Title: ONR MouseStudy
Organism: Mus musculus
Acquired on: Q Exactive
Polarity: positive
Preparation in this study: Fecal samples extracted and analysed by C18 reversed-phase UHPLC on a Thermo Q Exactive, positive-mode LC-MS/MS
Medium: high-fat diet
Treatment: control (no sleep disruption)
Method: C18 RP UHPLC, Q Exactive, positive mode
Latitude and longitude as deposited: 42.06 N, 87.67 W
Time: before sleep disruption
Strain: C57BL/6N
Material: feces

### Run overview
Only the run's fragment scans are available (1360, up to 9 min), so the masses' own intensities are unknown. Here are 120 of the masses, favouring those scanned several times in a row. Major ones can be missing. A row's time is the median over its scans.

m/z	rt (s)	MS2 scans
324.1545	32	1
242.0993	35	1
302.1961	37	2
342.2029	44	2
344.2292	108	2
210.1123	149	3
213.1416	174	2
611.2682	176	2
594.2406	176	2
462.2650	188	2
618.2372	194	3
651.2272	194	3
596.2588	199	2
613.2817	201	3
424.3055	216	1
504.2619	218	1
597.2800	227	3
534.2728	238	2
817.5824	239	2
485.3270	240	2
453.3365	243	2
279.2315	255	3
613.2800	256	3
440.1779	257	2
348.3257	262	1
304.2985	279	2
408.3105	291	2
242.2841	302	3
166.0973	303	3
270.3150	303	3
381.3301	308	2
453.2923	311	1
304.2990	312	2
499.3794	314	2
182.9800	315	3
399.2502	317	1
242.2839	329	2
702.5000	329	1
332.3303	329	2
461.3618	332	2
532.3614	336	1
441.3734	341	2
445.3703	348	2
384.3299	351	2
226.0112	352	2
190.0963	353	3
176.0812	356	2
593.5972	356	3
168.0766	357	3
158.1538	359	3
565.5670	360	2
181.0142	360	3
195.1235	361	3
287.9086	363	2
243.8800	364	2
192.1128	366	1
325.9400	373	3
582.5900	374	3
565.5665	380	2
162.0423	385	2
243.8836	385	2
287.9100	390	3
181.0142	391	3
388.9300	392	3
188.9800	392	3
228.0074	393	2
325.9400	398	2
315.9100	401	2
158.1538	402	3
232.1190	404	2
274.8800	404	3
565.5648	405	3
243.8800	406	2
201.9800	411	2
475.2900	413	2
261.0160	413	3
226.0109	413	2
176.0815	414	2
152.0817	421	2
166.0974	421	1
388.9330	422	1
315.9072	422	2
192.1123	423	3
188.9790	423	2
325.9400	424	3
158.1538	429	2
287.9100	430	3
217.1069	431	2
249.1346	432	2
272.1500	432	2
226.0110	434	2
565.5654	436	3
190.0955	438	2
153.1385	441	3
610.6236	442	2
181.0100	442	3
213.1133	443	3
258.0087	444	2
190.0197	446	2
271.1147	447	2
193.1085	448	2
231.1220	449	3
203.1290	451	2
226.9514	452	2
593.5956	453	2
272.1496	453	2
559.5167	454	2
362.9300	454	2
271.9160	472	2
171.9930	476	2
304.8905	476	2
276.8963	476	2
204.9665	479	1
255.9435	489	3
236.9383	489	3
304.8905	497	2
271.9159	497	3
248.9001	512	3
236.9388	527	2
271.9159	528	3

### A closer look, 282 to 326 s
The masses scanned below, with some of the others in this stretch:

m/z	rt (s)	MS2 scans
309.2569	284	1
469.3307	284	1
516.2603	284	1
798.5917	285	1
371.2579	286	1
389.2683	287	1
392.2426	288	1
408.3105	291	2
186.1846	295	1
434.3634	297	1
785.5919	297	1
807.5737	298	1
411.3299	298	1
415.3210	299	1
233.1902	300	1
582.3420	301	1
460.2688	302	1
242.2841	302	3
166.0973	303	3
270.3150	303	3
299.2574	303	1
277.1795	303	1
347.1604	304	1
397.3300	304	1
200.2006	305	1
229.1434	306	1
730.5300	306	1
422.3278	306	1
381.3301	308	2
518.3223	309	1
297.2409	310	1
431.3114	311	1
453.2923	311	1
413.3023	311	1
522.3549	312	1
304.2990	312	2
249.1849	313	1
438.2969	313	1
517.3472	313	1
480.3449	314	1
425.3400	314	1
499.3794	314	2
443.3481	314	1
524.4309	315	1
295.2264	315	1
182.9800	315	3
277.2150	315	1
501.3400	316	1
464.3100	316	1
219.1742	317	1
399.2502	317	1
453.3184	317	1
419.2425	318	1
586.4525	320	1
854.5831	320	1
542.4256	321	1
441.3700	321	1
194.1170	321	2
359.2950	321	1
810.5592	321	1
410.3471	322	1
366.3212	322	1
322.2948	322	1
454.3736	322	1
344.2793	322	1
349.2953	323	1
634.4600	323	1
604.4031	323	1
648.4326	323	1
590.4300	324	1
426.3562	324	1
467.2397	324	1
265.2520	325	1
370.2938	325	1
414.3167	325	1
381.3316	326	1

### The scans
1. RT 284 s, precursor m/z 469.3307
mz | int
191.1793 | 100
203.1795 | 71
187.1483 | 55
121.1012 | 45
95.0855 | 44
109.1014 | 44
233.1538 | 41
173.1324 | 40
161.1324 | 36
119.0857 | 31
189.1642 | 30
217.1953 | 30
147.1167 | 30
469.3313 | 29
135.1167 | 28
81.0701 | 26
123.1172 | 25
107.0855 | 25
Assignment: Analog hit: 3-O-acetyl-11-hydroxy-beta-boswellic acid | CC(=O)OC1CCC2(C)C(CCC3(C)C2C(O)C=C2C4C(C)C(C)CCC4(C)CCC23C)C1(C)C(=O)O | [M+H-H2O]+ | delta -28.0313 | -C2H4. 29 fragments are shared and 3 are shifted. Ion formula C30H45O4+. Treat the relationship as a lead only.

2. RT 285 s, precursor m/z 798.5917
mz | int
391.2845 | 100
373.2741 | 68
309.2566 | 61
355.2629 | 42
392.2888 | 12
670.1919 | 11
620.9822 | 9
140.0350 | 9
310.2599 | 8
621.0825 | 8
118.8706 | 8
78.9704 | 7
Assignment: Best ion formula, uncertain: C48H80NO8+. Another ion of the same compound would help confirm this. Estimated probability 0.62.

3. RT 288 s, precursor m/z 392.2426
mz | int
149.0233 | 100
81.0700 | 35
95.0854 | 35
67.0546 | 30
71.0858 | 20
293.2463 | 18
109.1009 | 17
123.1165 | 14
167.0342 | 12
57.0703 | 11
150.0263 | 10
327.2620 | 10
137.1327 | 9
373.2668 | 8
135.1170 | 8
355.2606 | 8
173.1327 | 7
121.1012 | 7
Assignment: Best ion formula, uncertain: C19H38NO5S+. This scan alone may not settle the call. Estimated probability 0.71.

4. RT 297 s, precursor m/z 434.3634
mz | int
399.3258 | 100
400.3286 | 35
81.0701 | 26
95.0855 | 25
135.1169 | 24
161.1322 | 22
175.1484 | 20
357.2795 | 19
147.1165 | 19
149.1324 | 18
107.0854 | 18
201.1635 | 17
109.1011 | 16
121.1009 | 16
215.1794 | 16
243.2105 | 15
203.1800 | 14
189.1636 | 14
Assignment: The ion is C27H48NO3+. Estimated probability 1.00. Likely class: Steroids and steroid derivatives.

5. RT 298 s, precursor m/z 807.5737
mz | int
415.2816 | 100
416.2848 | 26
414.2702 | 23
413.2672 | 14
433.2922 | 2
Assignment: The ion is C48H80NaO8+. Estimated probability 1.00. Likely class: Steroids and steroid derivatives.

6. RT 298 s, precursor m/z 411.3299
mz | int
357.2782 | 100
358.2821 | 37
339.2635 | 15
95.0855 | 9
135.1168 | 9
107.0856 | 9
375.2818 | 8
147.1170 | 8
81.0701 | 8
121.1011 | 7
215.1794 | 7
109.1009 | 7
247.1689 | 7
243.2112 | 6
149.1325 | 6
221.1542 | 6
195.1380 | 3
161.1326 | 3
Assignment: Likely Deoxycholic acid, CC(CCC(=O)O)C1CCC2C3CCC4CC(O)CCC4(C)C3CC(O)C12C or a close isomer (C24H40O4, [M+NH4]+). Estimated probability 0.71. Likely class: Steroids and steroid derivatives. The selected precursor is its M+1 isotope peak.

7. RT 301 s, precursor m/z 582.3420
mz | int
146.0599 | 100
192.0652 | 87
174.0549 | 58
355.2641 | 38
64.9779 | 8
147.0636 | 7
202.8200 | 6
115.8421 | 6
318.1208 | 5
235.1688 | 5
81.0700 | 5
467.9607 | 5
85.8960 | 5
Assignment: Likely formula C34H47NO7 ([M+H]+, ion C34H48NO7+). Estimated probability 0.95. Likely class: Steroids and steroid derivatives.
Ranked candidates for C34H47NO7 [M+H]+: CC(CCC(=O)O)C1CCC2C3C(O)CC4CC(OC(=O)CC5C(=O)Nc6ccccc65)CCC4(C)C3CC(O)C12C (in silico), p=0.17; not listed, p=0.83

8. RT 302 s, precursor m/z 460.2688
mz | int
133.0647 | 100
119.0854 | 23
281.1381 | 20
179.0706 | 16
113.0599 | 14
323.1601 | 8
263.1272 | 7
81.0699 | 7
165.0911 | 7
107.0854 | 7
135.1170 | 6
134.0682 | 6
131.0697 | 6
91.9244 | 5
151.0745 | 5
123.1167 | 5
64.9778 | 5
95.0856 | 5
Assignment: Best ion formula, uncertain: C26H38NO6+. Estimated probability 0.84.

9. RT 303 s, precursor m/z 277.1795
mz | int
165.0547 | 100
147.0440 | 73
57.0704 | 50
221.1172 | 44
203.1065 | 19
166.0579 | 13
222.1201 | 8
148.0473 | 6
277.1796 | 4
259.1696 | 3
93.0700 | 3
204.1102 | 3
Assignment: The ion is C17H25O3+. Estimated probability 1.00. Likely class: Cinnamic acids and derivatives.

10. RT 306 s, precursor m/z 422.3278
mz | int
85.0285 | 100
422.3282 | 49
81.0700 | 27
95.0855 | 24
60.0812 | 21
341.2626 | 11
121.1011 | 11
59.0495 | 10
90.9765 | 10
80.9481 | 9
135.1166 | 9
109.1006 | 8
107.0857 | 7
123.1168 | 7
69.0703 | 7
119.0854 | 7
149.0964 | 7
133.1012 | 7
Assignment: The ion is C25H44NO4+. Estimated probability 1.00. Likely class: Fatty Acyls.

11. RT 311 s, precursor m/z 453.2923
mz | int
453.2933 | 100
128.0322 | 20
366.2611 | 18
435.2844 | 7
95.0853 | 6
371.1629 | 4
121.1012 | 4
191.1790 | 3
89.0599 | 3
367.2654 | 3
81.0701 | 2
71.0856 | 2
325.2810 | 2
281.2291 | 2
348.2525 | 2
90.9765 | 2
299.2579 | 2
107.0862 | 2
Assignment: Likely formula C22H42N2O6 ([M+Na]+, ion C22H42N2NaO6+). Estimated probability 0.93. Likely class: Carboxylic acids and derivatives. Another ion of the same compound would help confirm this.

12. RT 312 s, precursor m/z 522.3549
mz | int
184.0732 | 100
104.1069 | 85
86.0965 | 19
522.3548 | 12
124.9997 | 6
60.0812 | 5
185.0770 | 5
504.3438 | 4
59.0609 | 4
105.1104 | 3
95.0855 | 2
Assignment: Fragments are those of a lysophosphatidylcholine. Mass fits LPC 18:1, C26H52NO7P, as [M+H]+.

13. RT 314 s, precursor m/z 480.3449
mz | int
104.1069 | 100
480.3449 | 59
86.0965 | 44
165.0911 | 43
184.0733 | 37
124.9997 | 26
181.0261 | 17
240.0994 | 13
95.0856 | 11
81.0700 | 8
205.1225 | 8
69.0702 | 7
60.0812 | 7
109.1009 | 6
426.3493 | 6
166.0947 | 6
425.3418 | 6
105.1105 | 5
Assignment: Likely formula C24H50NO6P ([M+H]+, ion C24H51NO6P+). Estimated probability 0.98. Likely class: Glycerophospholipids.

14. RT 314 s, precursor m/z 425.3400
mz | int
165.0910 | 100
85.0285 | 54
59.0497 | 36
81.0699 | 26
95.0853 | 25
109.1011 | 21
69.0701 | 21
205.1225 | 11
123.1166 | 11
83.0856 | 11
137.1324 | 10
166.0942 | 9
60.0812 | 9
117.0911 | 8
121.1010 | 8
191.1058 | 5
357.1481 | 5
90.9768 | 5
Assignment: Tentatively alpha-Tocotrienol, CC(C)=CCCC(C)=CCCC(C)=CCCC1(C)CCc2c(C)c(O)c(C)c(C)c2O1 (C29H44O2, [M+H]+). Estimated probability 0.62. Likely class: Prenol lipids.
Ranked candidates for C29H44O2 [M+H]+: alpha-Tocotrienol, CC(C)=CCCC(C)=CCCC(C)=CCCC1(C)CCc2c(C)c(O)c(C)c(C)c2O1, p=0.62; C=CC(=C(C)CCC=C(C)CCCC(C)C)C1(C)CCc2c(C)c(O)c(C)c(C)c2O1, p=0.03; not listed, p=0.35

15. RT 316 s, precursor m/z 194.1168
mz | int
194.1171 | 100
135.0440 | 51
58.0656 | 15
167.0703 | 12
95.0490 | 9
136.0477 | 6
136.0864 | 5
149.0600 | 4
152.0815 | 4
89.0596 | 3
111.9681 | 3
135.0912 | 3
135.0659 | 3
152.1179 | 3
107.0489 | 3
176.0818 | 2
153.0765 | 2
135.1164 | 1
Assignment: The ion is C11H16NO2+. Estimated probability 0.97.

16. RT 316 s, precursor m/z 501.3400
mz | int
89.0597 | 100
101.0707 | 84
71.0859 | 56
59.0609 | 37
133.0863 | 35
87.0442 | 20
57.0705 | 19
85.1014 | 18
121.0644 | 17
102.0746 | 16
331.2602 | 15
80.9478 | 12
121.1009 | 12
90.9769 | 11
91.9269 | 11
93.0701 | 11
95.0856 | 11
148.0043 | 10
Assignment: Low-mass fragments fit 101.0707 C4H9N2O+, 89.0597 C4H9O2+, 87.0442 C4H7O2+, 71.0859 C5H11+, 59.0609 C2H7N2+. Often a marker: 89.0597 (polyethylene glycol unit); isomers are possible. No formula scored well. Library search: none.

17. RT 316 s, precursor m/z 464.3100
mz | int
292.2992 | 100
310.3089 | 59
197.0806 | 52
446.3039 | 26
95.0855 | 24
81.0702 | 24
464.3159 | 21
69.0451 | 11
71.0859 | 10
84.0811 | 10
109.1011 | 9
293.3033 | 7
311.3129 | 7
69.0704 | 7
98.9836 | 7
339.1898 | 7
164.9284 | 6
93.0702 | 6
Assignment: [M+H]+ of C23H46NO6P. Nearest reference: LPE O-18:2; the fit is partial. Double-bond position and branching are not determined.

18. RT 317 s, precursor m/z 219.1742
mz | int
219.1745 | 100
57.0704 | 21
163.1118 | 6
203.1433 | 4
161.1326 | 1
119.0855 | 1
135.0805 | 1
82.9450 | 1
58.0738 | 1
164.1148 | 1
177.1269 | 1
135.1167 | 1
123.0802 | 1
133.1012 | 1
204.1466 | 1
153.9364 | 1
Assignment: Likely formula C15H22O ([M+H]+, ion C15H23O+). Estimated probability 0.96.
Ranked candidates: 3,5-Di-tert-butylbenzaldehyde, CC(C)(C)c1cc(C=O)cc(C(C)(C)C)c1 as [M+H]+, p=0.37; 3,5-Di-tert-butyl-4-hydroxybenzyl alcohol, CC(C)(C)c1cc(CO)cc(C(C)(C)C)c1O as [M+H-H2O]+, p=0.05; not listed, p=0.58

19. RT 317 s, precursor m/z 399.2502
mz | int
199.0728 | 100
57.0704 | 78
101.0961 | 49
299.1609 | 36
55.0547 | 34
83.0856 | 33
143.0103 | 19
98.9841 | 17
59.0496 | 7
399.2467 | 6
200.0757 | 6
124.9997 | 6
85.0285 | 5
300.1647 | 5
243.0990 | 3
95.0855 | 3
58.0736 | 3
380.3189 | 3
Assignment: The ion is C18H40O7P+. Estimated probability 1.00. Likely class: Organic phosphoric acids and derivatives.

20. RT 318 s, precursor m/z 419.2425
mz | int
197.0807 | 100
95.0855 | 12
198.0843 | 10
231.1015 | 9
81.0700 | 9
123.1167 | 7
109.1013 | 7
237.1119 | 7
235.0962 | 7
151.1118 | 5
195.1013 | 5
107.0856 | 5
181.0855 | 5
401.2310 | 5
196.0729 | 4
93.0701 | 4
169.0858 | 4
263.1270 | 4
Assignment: The ion is C24H35O6+. Estimated probability 0.99.

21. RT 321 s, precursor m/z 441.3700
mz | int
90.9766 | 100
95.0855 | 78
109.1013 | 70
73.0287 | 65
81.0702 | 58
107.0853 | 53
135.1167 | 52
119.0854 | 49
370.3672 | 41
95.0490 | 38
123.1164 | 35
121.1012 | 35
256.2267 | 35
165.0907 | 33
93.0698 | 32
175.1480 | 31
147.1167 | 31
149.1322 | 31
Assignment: The ion is C30H49O2+. Estimated probability 1.00.

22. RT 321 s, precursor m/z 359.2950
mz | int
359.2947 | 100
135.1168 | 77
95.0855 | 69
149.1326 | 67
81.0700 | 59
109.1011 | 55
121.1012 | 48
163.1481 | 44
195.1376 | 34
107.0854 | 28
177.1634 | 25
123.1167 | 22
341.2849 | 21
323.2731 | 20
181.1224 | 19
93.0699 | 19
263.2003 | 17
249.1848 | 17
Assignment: Level 2: Lithocholic acid | C24H40O3 | [M+H-H2O]+ | CC(CCC(=O)O)C1CCC2C3CCC4CC(O)CCC4(C)C3CCC12C. Class: Lipids and lipid-like molecules > Steroids and steroid derivatives.

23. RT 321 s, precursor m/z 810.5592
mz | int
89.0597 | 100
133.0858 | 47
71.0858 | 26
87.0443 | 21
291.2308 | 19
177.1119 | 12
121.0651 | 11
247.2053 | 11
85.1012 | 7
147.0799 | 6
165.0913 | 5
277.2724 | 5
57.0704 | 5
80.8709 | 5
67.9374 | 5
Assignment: Likely formula C41H76O14 ([M+NH4]+, ion C41H80NO14+). Estimated probability 0.93. Likely class: Phenol ethers.
Ranked candidates for C41H76O14 [M+NH4]+: CCCCCCCCCc1ccc(OCCOCCOCCOCCOCCOCCOCCOCCOCCOCCOCCOCCOCCO)cc1, p=0.46; CCCCCCC(C)(C)c1ccc(OCCOCCOCCOCCOCCOCCOCCOCCOCCOCCOCCOCCOCCO)cc1, p=0.07; CCC(C)CCC(CC)c1ccc(OCCOCCOCCOCCOCCOCCOCCOCCOCCOCCOCCOCCOCCO)cc1, p=0.05; CCCCCC(C)(CC)c1ccc(OCCOCCOCCOCCOCCOCCOCCOCCOCCOCCOCCOCCOCCO)cc1, p=0.04; not listed, p=0.38

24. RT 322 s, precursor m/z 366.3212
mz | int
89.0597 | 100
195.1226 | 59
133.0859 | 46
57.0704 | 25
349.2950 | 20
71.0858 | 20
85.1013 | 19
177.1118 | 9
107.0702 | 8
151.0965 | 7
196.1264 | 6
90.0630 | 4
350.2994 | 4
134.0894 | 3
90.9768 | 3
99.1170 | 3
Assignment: Likely formula C19H40O5 ([M+NH4]+, ion C19H44NO5+). Estimated probability 0.98.
Ranked candidates for C19H40O5 [M+NH4]+: 2-[2-[2-(2-undecoxyethoxy)ethoxy]ethoxy]ethanol, CCCCCCCCCCCOCCOCCOCCOCCO, p=0.49; not listed, p=0.51

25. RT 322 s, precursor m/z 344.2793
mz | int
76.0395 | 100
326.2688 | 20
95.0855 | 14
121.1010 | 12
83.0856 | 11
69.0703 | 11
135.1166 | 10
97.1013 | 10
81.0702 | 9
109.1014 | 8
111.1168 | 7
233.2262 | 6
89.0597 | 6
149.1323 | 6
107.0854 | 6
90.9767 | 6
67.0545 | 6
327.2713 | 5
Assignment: The ion is C19H38NO4+. Estimated probability 1.00.

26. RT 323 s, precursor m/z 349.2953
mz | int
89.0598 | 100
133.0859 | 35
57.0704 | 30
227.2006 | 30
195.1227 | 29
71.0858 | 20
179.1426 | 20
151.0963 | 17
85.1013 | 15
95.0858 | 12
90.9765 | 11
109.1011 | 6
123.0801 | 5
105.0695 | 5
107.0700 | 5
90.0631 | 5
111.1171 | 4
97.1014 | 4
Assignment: Elutes with scan 24, and together they fit one molecule, C19H40O5, as [M+NH4]+ there and [M+H]+ here. [M+H]+ of C19H40O5; a weak lead is 2-[2-[2-(2-undecoxyethoxy)ethoxy]ethoxy]ethanol, CCCCCCCCCCCOCCOCCOCCOCCO or something close to it. Estimated probability 0.69. Likely class: Organooxygen compounds.

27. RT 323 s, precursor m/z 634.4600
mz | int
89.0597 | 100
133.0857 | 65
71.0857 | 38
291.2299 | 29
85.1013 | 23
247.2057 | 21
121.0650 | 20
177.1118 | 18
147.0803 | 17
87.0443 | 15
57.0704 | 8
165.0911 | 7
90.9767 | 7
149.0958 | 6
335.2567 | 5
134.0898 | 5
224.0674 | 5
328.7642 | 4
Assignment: Low-mass fragments fit 89.0597 C4H9O2+, 87.0443 C4H7O2+, 85.1013 C6H13+, 71.0857 C5H11+, 57.0704 C4H9+. Often a marker: 89.0597 (polyethylene glycol unit); isomers are possible. No formula scored well. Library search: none.

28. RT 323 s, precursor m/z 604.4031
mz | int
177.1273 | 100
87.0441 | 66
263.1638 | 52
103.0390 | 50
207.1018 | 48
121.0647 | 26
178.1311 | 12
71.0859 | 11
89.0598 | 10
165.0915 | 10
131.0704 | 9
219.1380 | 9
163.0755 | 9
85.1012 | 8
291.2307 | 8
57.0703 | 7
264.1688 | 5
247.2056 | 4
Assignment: Likely formula C31H54O10 ([M+NH4]+, ion C31H58NO10+). Estimated probability 0.97.

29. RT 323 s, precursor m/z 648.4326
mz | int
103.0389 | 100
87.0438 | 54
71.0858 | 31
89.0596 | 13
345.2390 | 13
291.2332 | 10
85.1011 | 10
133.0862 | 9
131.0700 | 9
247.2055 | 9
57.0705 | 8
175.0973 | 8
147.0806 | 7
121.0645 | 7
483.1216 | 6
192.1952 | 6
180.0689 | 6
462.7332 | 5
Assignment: Likely formula C33H58O11 ([M+NH4]+, ion C33H62NO11+). Estimated probability 0.95.
Ranked candidates for C33H58O11 [M+NH4]+: CCCCCCCCCc1ccc(OCCOCCOCCOCCOCCOCCOCCOCCOCC(=O)O)cc1 (in silico), p=0.11; CCC(C)CCC(CC)c1ccc(OCCOCCOCCOCCOCCOCCOCCOCCOCC(=O)O)cc1, p=0.05; not listed, p=0.84

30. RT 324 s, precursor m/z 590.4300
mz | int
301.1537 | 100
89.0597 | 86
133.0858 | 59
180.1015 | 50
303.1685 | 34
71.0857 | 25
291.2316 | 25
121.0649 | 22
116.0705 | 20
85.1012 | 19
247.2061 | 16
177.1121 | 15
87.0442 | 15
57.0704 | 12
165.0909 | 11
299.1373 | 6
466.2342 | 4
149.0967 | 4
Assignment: The ion is C31H60NO9+. Estimated probability 0.93.

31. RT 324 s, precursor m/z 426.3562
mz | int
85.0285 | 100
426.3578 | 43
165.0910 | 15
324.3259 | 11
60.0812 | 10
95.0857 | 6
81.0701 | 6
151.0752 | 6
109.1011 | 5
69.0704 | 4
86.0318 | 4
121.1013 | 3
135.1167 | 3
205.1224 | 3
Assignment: Level 3: CAR 18:1 | C25H47NO4 | [M+H]+.

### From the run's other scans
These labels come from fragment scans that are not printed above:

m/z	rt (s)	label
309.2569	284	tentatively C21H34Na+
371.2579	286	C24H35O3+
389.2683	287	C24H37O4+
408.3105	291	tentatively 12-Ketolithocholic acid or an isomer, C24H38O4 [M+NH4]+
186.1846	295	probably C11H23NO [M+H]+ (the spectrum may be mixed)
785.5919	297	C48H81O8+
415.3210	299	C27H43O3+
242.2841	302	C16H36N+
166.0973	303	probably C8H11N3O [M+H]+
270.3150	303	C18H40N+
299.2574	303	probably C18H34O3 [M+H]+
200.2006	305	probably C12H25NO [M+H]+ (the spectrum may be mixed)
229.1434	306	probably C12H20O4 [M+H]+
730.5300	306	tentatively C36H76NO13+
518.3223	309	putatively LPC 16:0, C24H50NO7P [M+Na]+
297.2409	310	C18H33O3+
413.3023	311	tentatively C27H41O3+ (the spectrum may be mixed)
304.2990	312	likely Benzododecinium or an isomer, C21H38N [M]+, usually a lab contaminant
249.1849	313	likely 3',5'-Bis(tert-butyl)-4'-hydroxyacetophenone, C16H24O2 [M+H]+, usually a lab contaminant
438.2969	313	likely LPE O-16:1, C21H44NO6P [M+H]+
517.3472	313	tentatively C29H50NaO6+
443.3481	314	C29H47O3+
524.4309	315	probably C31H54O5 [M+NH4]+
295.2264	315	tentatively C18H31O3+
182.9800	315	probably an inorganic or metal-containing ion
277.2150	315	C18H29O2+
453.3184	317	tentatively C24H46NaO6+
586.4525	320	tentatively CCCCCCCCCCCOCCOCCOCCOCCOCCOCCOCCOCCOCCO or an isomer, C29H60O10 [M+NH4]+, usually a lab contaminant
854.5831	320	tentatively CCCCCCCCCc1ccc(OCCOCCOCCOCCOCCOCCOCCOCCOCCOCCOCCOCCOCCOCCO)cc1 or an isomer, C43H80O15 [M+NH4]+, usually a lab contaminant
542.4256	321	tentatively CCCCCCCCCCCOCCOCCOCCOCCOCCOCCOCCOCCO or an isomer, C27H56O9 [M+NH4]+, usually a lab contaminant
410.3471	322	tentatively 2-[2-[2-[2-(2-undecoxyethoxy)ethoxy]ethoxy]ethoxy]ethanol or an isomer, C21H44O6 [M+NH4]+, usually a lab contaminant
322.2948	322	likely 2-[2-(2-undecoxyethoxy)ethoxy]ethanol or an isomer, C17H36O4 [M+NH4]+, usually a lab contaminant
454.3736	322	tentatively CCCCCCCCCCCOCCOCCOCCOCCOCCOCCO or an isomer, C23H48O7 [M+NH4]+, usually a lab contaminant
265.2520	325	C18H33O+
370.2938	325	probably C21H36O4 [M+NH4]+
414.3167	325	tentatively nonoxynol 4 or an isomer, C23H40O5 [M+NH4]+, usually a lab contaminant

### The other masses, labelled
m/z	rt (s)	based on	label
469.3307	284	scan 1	C30H45O4+
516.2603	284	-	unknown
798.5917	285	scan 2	tentatively C48H80NO8+
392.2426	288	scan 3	tentatively C19H38NO5S+
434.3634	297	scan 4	C27H48NO3+
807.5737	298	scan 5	C48H80NaO8+
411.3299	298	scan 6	perhaps an isotope peak of C24H44NO4+
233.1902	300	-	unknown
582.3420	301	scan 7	probably C34H47NO7 [M+H]+
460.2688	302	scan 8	tentatively C26H38NO6+
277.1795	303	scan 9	C17H25O3+
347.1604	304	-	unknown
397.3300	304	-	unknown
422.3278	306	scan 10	C25H44NO4+
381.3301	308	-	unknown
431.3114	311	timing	probably [M+H]+ of the molecule that gives 453.2923 (C22H42N2O6)
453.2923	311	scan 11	probably C22H42N2O6 [M+Na]+
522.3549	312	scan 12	LPC 18:1, C26H52NO7P [M+H]+
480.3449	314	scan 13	probably C24H50NO6P [M+H]+
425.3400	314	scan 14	tentatively alpha-Tocotrienol, C29H44O2 [M+H]+
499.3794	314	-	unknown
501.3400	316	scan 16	unknown
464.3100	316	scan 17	tentatively LPE O-18:2 or an isomer, C23H46NO6P [M+H]+
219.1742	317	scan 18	probably C15H22O [M+H]+
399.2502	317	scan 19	C18H40O7P+
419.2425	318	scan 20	C24H35O6+
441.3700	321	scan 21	C30H49O2+
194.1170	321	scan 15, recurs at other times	C11H16NO2+ (perhaps background, or a peak's tail)
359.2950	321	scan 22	putatively Lithocholic acid, C24H40O3 [M+H-H2O]+
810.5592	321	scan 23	probably C41H76O14 [M+NH4]+
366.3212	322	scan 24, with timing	probably [M+NH4]+ of the molecule that gives 349.2953 (C19H40O5), usually a lab contaminant
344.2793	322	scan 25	C19H38NO4+
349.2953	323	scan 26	tentatively 2-[2-[2-(2-undecoxyethoxy)ethoxy]ethoxy]ethanol or an isomer, C19H40O5 [M+H]+, usually a lab contaminant
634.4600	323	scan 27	unknown
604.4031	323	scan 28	probably C31H54O10 [M+NH4]+
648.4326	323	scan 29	probably C33H58O11 [M+NH4]+
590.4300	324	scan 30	C31H60NO9+
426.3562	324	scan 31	CAR 18:1, C25H47NO4 [M+H]+
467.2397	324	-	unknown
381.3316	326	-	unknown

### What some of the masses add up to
- At 311 s, 2 masses probably come from one molecule, C22H42N2O6: 453.2923 [M+Na]+ and 431.3114 [M+H]+.
- At 323 s, 2 masses probably come from one molecule, tentatively 2-[2-[2-(2-undecoxyethoxy)ethoxy]ethoxy]ethanol or an isomer (C19H40O5), usually a lab contaminant: 349.2953 [M+H]+ and 366.3212 [M+NH4]+.